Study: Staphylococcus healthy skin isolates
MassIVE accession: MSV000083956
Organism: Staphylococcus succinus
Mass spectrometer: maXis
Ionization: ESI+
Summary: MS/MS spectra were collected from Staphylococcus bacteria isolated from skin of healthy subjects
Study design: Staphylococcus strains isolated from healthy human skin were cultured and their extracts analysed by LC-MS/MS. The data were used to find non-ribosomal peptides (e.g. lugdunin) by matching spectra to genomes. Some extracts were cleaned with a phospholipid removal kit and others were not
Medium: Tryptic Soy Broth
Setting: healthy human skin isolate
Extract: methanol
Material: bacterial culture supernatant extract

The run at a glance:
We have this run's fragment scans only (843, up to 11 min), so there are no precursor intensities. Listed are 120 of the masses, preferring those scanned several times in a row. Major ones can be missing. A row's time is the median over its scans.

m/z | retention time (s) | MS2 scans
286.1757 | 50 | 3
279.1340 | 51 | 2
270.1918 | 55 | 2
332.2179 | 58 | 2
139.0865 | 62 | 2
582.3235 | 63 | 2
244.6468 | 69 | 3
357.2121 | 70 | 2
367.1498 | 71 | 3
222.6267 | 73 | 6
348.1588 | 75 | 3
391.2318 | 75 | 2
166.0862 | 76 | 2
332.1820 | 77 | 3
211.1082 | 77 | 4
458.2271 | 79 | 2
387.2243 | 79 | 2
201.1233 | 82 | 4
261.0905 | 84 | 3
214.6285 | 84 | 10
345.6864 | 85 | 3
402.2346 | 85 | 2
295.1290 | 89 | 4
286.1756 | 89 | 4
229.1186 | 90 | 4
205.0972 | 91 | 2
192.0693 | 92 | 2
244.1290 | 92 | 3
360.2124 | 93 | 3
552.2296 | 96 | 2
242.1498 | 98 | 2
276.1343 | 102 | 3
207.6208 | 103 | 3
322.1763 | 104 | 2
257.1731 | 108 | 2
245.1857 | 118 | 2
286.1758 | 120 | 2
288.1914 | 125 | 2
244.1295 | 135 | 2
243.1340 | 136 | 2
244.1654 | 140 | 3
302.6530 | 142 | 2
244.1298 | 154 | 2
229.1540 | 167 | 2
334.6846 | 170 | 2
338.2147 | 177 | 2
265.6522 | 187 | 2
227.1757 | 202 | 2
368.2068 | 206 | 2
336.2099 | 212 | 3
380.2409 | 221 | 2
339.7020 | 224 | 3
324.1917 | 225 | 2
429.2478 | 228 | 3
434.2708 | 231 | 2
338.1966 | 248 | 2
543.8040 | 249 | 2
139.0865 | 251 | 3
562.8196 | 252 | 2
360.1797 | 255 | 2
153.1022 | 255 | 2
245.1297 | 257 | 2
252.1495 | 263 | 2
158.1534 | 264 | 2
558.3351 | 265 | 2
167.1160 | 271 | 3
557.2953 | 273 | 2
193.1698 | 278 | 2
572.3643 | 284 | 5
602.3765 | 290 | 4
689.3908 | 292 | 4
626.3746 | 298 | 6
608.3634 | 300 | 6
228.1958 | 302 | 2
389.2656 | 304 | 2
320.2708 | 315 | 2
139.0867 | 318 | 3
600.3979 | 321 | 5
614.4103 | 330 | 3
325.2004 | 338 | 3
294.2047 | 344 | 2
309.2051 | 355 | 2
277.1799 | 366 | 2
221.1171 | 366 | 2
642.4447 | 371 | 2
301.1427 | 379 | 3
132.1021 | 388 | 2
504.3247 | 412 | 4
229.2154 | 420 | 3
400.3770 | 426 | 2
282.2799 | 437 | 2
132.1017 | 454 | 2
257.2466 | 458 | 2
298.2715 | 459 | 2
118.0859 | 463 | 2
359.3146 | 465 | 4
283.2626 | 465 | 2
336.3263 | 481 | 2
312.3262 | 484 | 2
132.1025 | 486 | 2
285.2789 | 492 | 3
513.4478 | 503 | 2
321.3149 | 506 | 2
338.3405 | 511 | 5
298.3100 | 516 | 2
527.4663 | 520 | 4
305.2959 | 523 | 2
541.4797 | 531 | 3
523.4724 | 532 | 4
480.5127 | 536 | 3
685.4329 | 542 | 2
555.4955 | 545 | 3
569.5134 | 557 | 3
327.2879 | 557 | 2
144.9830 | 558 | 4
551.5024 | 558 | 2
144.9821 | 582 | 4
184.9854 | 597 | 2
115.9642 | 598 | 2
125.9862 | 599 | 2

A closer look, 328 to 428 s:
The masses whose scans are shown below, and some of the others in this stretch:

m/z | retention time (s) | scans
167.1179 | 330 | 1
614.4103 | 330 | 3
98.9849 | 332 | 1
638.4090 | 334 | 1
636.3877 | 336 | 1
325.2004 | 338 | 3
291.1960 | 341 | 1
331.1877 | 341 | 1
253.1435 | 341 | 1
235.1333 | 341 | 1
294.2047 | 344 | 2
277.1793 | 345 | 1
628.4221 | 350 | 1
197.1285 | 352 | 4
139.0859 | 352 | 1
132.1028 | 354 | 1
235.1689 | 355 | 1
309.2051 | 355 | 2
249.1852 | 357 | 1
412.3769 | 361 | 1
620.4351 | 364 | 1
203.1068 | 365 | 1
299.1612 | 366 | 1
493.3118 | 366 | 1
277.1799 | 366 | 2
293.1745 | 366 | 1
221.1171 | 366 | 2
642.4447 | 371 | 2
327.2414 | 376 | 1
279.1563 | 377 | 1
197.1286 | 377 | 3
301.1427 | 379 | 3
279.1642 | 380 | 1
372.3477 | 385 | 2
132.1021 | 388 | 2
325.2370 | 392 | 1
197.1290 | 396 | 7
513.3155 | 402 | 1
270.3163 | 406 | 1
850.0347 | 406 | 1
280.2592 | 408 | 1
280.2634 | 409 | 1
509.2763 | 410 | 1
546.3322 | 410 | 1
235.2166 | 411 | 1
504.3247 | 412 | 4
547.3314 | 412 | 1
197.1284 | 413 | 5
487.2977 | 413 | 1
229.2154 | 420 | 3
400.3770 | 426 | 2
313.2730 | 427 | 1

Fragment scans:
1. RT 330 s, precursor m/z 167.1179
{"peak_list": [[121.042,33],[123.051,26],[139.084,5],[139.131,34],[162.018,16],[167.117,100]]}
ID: Tentative composition C9H15N2O+.

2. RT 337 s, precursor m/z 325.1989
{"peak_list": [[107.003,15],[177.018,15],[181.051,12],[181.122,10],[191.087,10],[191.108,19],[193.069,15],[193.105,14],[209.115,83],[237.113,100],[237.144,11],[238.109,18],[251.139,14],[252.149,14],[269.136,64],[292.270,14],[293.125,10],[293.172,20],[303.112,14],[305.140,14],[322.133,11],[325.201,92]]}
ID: Likely formula C18H28O5 ([M+H]+, ion C18H29O5+). A better scan would help confirm this. Confidence 0.78.
Peak assignments: 181.051 = C9H9O4+ | 181.122 = C11H17O2+ | 191.108 = C12H15O2+ | 193.105 = C8H17O5+ | 209.115 = C12H17O3+ | 237.113 = C13H17O4+ | 269.136 = C14H21O5+ | 293.172 = C17H25O4+ | 325.201 = C18H29O5+ precursor

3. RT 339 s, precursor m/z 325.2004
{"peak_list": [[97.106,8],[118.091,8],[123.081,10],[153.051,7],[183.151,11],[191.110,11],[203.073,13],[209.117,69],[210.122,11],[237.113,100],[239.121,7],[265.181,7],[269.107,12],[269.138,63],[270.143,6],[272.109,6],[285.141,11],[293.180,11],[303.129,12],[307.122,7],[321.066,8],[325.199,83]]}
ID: Likely formula C18H28O5 ([M+H]+, ion C18H29O5+). A better scan would help confirm this. Confidence 0.78.
Peak assignments: 123.081 = C8H11O+ | 209.117 = C12H17O3+ | 237.113 = C13H17O4+ | 265.181 = C16H25O3+ | 269.138 = C14H21O5+ | 325.199 = C18H29O5+ precursor

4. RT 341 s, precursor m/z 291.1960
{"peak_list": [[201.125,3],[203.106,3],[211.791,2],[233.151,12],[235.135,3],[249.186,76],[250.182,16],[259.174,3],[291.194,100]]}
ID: Composition C18H27O3+; not identified further. Confidence 0.99.
Peak assignments: 201.125 = C14H17O+ | 233.151 = C15H21O2+ | 235.135 = C14H19O3+ | 249.186 = C16H25O2+ | 291.194 = C18H27O3+ precursor

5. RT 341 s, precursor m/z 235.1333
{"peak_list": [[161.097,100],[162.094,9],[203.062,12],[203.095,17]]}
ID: Tentative composition C14H19O3+. A better scan would help confirm this. Confidence 0.79.
Peak assignments: 161.097 = C11H13O+

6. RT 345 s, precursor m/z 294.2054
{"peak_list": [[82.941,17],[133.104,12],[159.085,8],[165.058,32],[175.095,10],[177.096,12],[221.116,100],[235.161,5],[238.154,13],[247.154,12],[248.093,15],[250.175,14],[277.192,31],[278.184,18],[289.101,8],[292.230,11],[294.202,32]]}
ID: Tentative composition C17H28NO3+.

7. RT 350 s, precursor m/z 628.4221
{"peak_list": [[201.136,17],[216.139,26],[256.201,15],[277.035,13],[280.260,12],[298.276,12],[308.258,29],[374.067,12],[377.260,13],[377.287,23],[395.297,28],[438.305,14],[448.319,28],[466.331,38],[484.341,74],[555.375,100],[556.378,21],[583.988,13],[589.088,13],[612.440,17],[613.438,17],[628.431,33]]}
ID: Tentative formulas, best first: C37H58NO7+ 0.08.

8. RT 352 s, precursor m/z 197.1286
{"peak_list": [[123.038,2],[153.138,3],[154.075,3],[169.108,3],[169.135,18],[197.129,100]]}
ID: Likely formula C10H16N2O2 ([M+H]+, ion C10H17N2O2+). Confidence 0.72.
Peak assignments: 153.138 = C9H17N2+ | 169.135 = C9H17N2O+ | 197.129 = C10H17N2O2+ precursor

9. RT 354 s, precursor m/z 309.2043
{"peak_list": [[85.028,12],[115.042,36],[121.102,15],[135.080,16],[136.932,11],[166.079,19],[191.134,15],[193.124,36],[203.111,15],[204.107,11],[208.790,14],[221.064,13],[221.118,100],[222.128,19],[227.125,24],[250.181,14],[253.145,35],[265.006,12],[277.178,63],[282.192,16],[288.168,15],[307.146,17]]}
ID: Neutral losses: HCN to 282.192, CH4O to 277.178, C4H8 to 253.145. Fragments with one fitting formula: 121.102 C9H13+.

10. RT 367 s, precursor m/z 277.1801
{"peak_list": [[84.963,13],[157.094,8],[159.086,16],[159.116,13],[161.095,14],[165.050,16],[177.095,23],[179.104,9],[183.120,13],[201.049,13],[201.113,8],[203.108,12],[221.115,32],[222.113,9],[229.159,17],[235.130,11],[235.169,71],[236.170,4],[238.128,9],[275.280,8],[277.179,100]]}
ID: Likely formula C17H24O3 ([M+H]+, ion C17H25O3+). A better scan would help confirm this. Confidence 0.80.
Peak assignments: 159.116 = C12H15+ | 161.095 = C11H13O+ | 179.104 = C11H15O2+ | 203.108 = C13H15O2+ | 221.115 = C13H17O3+ | 229.159 = C16H21O+ | 235.130 = C14H19O3+ | 235.169 = C15H23O2+ | 277.179 = C17H25O3+ precursor
Candidates for C17H24O3 [M+H]+, with the chance of each: (2,6-ditert-butyl-4-formylphenyl) acetate, CC(=O)Oc1c(C(C)(C)C)cc(C=O)cc1C(C)(C)C (0.07) | 1-(3,5-ditert-butyl-4-hydroxyphenyl)propane-1,2-dione, CC(=O)C(=O)c1cc(C(C)(C)C)c(O)c(C(C)(C)C)c1 (0.05) | something else (0.88)

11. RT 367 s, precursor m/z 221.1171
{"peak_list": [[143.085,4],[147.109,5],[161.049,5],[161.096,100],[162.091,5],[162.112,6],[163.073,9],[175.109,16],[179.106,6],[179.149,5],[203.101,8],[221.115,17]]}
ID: Composition C13H17O3+; not identified further. A better scan would help confirm this. Confidence 0.94.
Peak assignments: 161.096 = C11H13O+ | 163.073 = C10H11O2+ | 179.106 = C11H15O2+ | 221.115 = C13H17O3+ precursor

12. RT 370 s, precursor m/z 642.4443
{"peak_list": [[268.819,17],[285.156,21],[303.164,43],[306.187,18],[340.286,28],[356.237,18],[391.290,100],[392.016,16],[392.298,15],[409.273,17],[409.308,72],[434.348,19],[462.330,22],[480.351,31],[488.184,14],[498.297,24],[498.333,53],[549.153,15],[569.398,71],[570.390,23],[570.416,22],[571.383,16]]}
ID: Tentative formulas, best first: C35H65NO7P+ 0.08.

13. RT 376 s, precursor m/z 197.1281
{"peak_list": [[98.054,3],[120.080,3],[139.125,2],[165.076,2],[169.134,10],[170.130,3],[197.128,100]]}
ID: Tentative composition C10H17N2O2+. Confidence 0.68.
Peak assignments: 120.080 = C8H10N+ | 169.134 = C9H17N2O+ | 197.128 = C10H17N2O2+ precursor

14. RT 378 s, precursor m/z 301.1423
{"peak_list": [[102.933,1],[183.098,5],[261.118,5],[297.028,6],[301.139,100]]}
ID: Tentative composition C16H22NaO4+. A better scan would help confirm this.

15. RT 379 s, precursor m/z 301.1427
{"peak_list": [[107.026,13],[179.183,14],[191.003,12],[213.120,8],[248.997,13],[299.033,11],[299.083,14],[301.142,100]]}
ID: Tentative composition C16H22NaO4+. A better scan would help confirm this.

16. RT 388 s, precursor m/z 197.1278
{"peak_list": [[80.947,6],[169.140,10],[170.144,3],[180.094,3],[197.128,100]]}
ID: Tentative composition C10H17N2O2+. A better scan would help confirm this.

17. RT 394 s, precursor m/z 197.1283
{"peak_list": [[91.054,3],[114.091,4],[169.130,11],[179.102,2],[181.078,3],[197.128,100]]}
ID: Tentative composition C10H17N2O2+. A better scan would help confirm this.

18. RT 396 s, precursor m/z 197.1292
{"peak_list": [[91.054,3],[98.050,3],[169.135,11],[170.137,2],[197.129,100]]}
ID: Likely formula C10H16N2O2 ([M+H]+, ion C10H17N2O2+). A better scan would help confirm this. Confidence 0.76.
Peak assignments: 91.054 = C7H7+ | 169.135 = C9H17N2O+ | 197.129 = C10H17N2O2+ precursor

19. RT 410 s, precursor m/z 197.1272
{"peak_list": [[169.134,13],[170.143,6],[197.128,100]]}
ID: Likely formula C10H16N2O2 ([M+H]+, ion C10H17N2O2+). A better scan would help confirm this. Confidence 0.83.
Peak assignments: 169.134 = C9H17N2O+ | 197.128 = C10H17N2O2+ precursor

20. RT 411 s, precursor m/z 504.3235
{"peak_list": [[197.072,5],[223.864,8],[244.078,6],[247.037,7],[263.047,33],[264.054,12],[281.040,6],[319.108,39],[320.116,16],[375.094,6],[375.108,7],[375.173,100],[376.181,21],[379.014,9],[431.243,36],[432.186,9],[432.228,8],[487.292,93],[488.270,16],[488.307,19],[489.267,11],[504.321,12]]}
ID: Tentative composition C29H47NO4P+. Confidence 0.57.
Peak assignments: 319.108 = C17H20O4P+ | 375.173 = C21H28O4P+ | 432.228 = C24H35NO4P+ | 487.292 = C29H44O4P+ | 504.321 = C29H47NO4P+ precursor
Candidates for C29H43O4P [M+NH4]+, with the chance of each: CC(C)(C)c1cc2c(c(C(C)(C)C)c1)OP(=O)(O)Oc1c(cc(C(C)(C)C)cc1C(C)(C)C)C2 (0.47) | something else (0.53)

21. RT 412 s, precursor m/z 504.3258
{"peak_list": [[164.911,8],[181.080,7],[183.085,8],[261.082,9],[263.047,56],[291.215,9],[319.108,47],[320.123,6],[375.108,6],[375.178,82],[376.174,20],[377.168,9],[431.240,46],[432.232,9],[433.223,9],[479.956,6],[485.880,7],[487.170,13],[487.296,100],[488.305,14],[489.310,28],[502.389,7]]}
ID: Tentative composition C29H47NO4P+. Another ion of the same compound would help confirm this. Confidence 0.77.
Peak assignments: 319.108 = C17H20O4P+ | 432.232 = C24H35NO4P+ | 487.296 = C29H44O4P+

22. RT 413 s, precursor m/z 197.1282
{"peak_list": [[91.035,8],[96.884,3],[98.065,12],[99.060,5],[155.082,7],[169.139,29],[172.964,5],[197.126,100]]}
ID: Tentative composition C10H17N2O2+. A better scan would help confirm this.

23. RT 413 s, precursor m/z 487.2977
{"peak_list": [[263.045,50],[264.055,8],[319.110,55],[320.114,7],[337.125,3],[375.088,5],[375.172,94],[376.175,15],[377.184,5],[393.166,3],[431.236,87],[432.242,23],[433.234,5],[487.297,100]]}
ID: Tentatively CC(C)(C)c1cc2c(c(C(C)(C)C)c1)OP(=O)(O)Oc1c(cc(C(C)(C)C)cc1C(C)(C)C)C2 (C29H43O4P, [M+H]+). Confidence 0.56.
Peak assignments: 263.045 = C13H12O4P+ | 319.110 = C17H20O4P+ | 375.172 = C21H28O4P+ | 377.184 = C21H30O4P+ | 431.236 = C25H36O4P+ | 487.297 = C29H44O4P+ precursor
Candidates for C29H43O4P [M+H]+, with the chance of each: CC(C)(C)c1cc2c(c(C(C)(C)C)c1)OP(=O)(O)Oc1c(cc(C(C)(C)C)cc1C(C)(C)C)C2 (0.56) | COP1(=O)Oc2c(cc(C(C)(C)C)cc2C(C)(C)C)-c2cc(C(C)(C)C)cc(C(C)(C)C)c2O1 (0.03) | CC(C)(C)c1cc(C(C)(C)C)c2cc1Cc1cc(c(C(C)(C)C)cc1C(C)(C)C)OP(=O)(O)O2 (0.03) | something else (0.38)

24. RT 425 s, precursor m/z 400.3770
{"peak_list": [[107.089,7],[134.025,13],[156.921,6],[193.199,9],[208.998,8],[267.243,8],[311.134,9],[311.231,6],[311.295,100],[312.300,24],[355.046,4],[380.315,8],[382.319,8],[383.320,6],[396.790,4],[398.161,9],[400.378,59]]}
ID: Tentative composition C24H50NO3+. Confidence 0.73.
Peak assignments: 311.295 = C20H39O2+ | 400.378 = C24H50NO3+ precursor

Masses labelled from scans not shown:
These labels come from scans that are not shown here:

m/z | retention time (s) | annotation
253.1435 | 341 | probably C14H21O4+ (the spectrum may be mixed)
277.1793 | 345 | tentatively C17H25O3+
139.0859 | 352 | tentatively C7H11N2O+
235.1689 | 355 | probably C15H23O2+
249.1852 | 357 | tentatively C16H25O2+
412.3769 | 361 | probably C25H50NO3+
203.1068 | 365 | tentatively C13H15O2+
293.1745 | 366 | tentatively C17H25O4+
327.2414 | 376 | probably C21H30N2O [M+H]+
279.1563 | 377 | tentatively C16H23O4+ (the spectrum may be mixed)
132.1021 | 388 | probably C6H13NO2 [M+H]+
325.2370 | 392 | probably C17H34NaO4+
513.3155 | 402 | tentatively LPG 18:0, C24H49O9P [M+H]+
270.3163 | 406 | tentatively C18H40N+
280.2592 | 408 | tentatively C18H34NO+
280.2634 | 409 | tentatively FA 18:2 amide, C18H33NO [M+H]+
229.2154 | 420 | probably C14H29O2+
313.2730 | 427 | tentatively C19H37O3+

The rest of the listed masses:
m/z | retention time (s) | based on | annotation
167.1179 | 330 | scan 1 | tentatively C9H15N2O+
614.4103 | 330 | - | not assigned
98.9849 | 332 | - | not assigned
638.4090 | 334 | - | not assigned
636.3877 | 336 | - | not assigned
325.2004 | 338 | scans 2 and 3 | probably C18H28O5 [M+H]+
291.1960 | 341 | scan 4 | C18H27O3+
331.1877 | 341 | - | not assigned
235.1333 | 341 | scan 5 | tentatively C14H19O3+
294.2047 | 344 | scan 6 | tentatively C17H28NO3+
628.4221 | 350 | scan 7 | not assigned
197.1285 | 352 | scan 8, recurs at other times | probably C10H16N2O2 [M+H]+ (perhaps background, or a peak's tail)
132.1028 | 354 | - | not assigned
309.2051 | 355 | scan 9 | not assigned
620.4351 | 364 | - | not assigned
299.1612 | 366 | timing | probably [M+Na]+ of the molecule that gives 277.1799 (C17H24O3)
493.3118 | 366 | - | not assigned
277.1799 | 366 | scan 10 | probably C17H24O3 [M+H]+
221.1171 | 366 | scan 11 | probably C13H17O3+
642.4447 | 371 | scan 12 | not assigned
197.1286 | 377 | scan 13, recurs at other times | tentatively C10H17N2O2+ (perhaps background, or a peak's tail)
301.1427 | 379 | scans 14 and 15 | tentatively C16H22NaO4+
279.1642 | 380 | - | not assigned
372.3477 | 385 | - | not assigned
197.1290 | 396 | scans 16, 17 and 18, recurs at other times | probably C10H16N2O2 [M+H]+ (perhaps background, or a peak's tail)
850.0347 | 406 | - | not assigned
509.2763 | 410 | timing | probably [M+Na]+ of the molecule that gives 487.2977 (C29H43O4P), usually a lab contaminant
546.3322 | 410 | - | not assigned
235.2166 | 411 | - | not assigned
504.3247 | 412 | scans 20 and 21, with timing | probably [M+NH4]+ of the molecule that gives 487.2977 (C29H43O4P), usually a lab contaminant
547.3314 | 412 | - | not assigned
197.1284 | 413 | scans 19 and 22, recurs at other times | probably C10H16N2O2 [M+H]+ (perhaps background, or a peak's tail)
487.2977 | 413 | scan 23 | tentatively CC(C)(C)c1cc2c(c(C(C)(C)C)c1)OP(=O)(O)Oc1c(cc(C(C)(C)C)cc1C(C)(C)C)C2, C29H43O4P [M+H]+, usually a lab contaminant
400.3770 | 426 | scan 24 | tentatively C24H50NO3+

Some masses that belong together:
- At 366 s, 2 masses probably come from one molecule, C17H24O3: 277.1799 [M+H]+ and 299.1612 [M+Na]+.
- At 413 s, 3 masses probably come from one molecule, tentatively CC(C)(C)c1cc2c(c(C(C)(C)C)c1)OP(=O)(O)Oc1c(cc(C(C)(C)C)cc1C(C)(C)C)C2 (C29H43O4P), usually a lab contaminant: 487.2977 [M+H]+, 509.2763 [M+Na]+ and 504.3247 [M+NH4]+.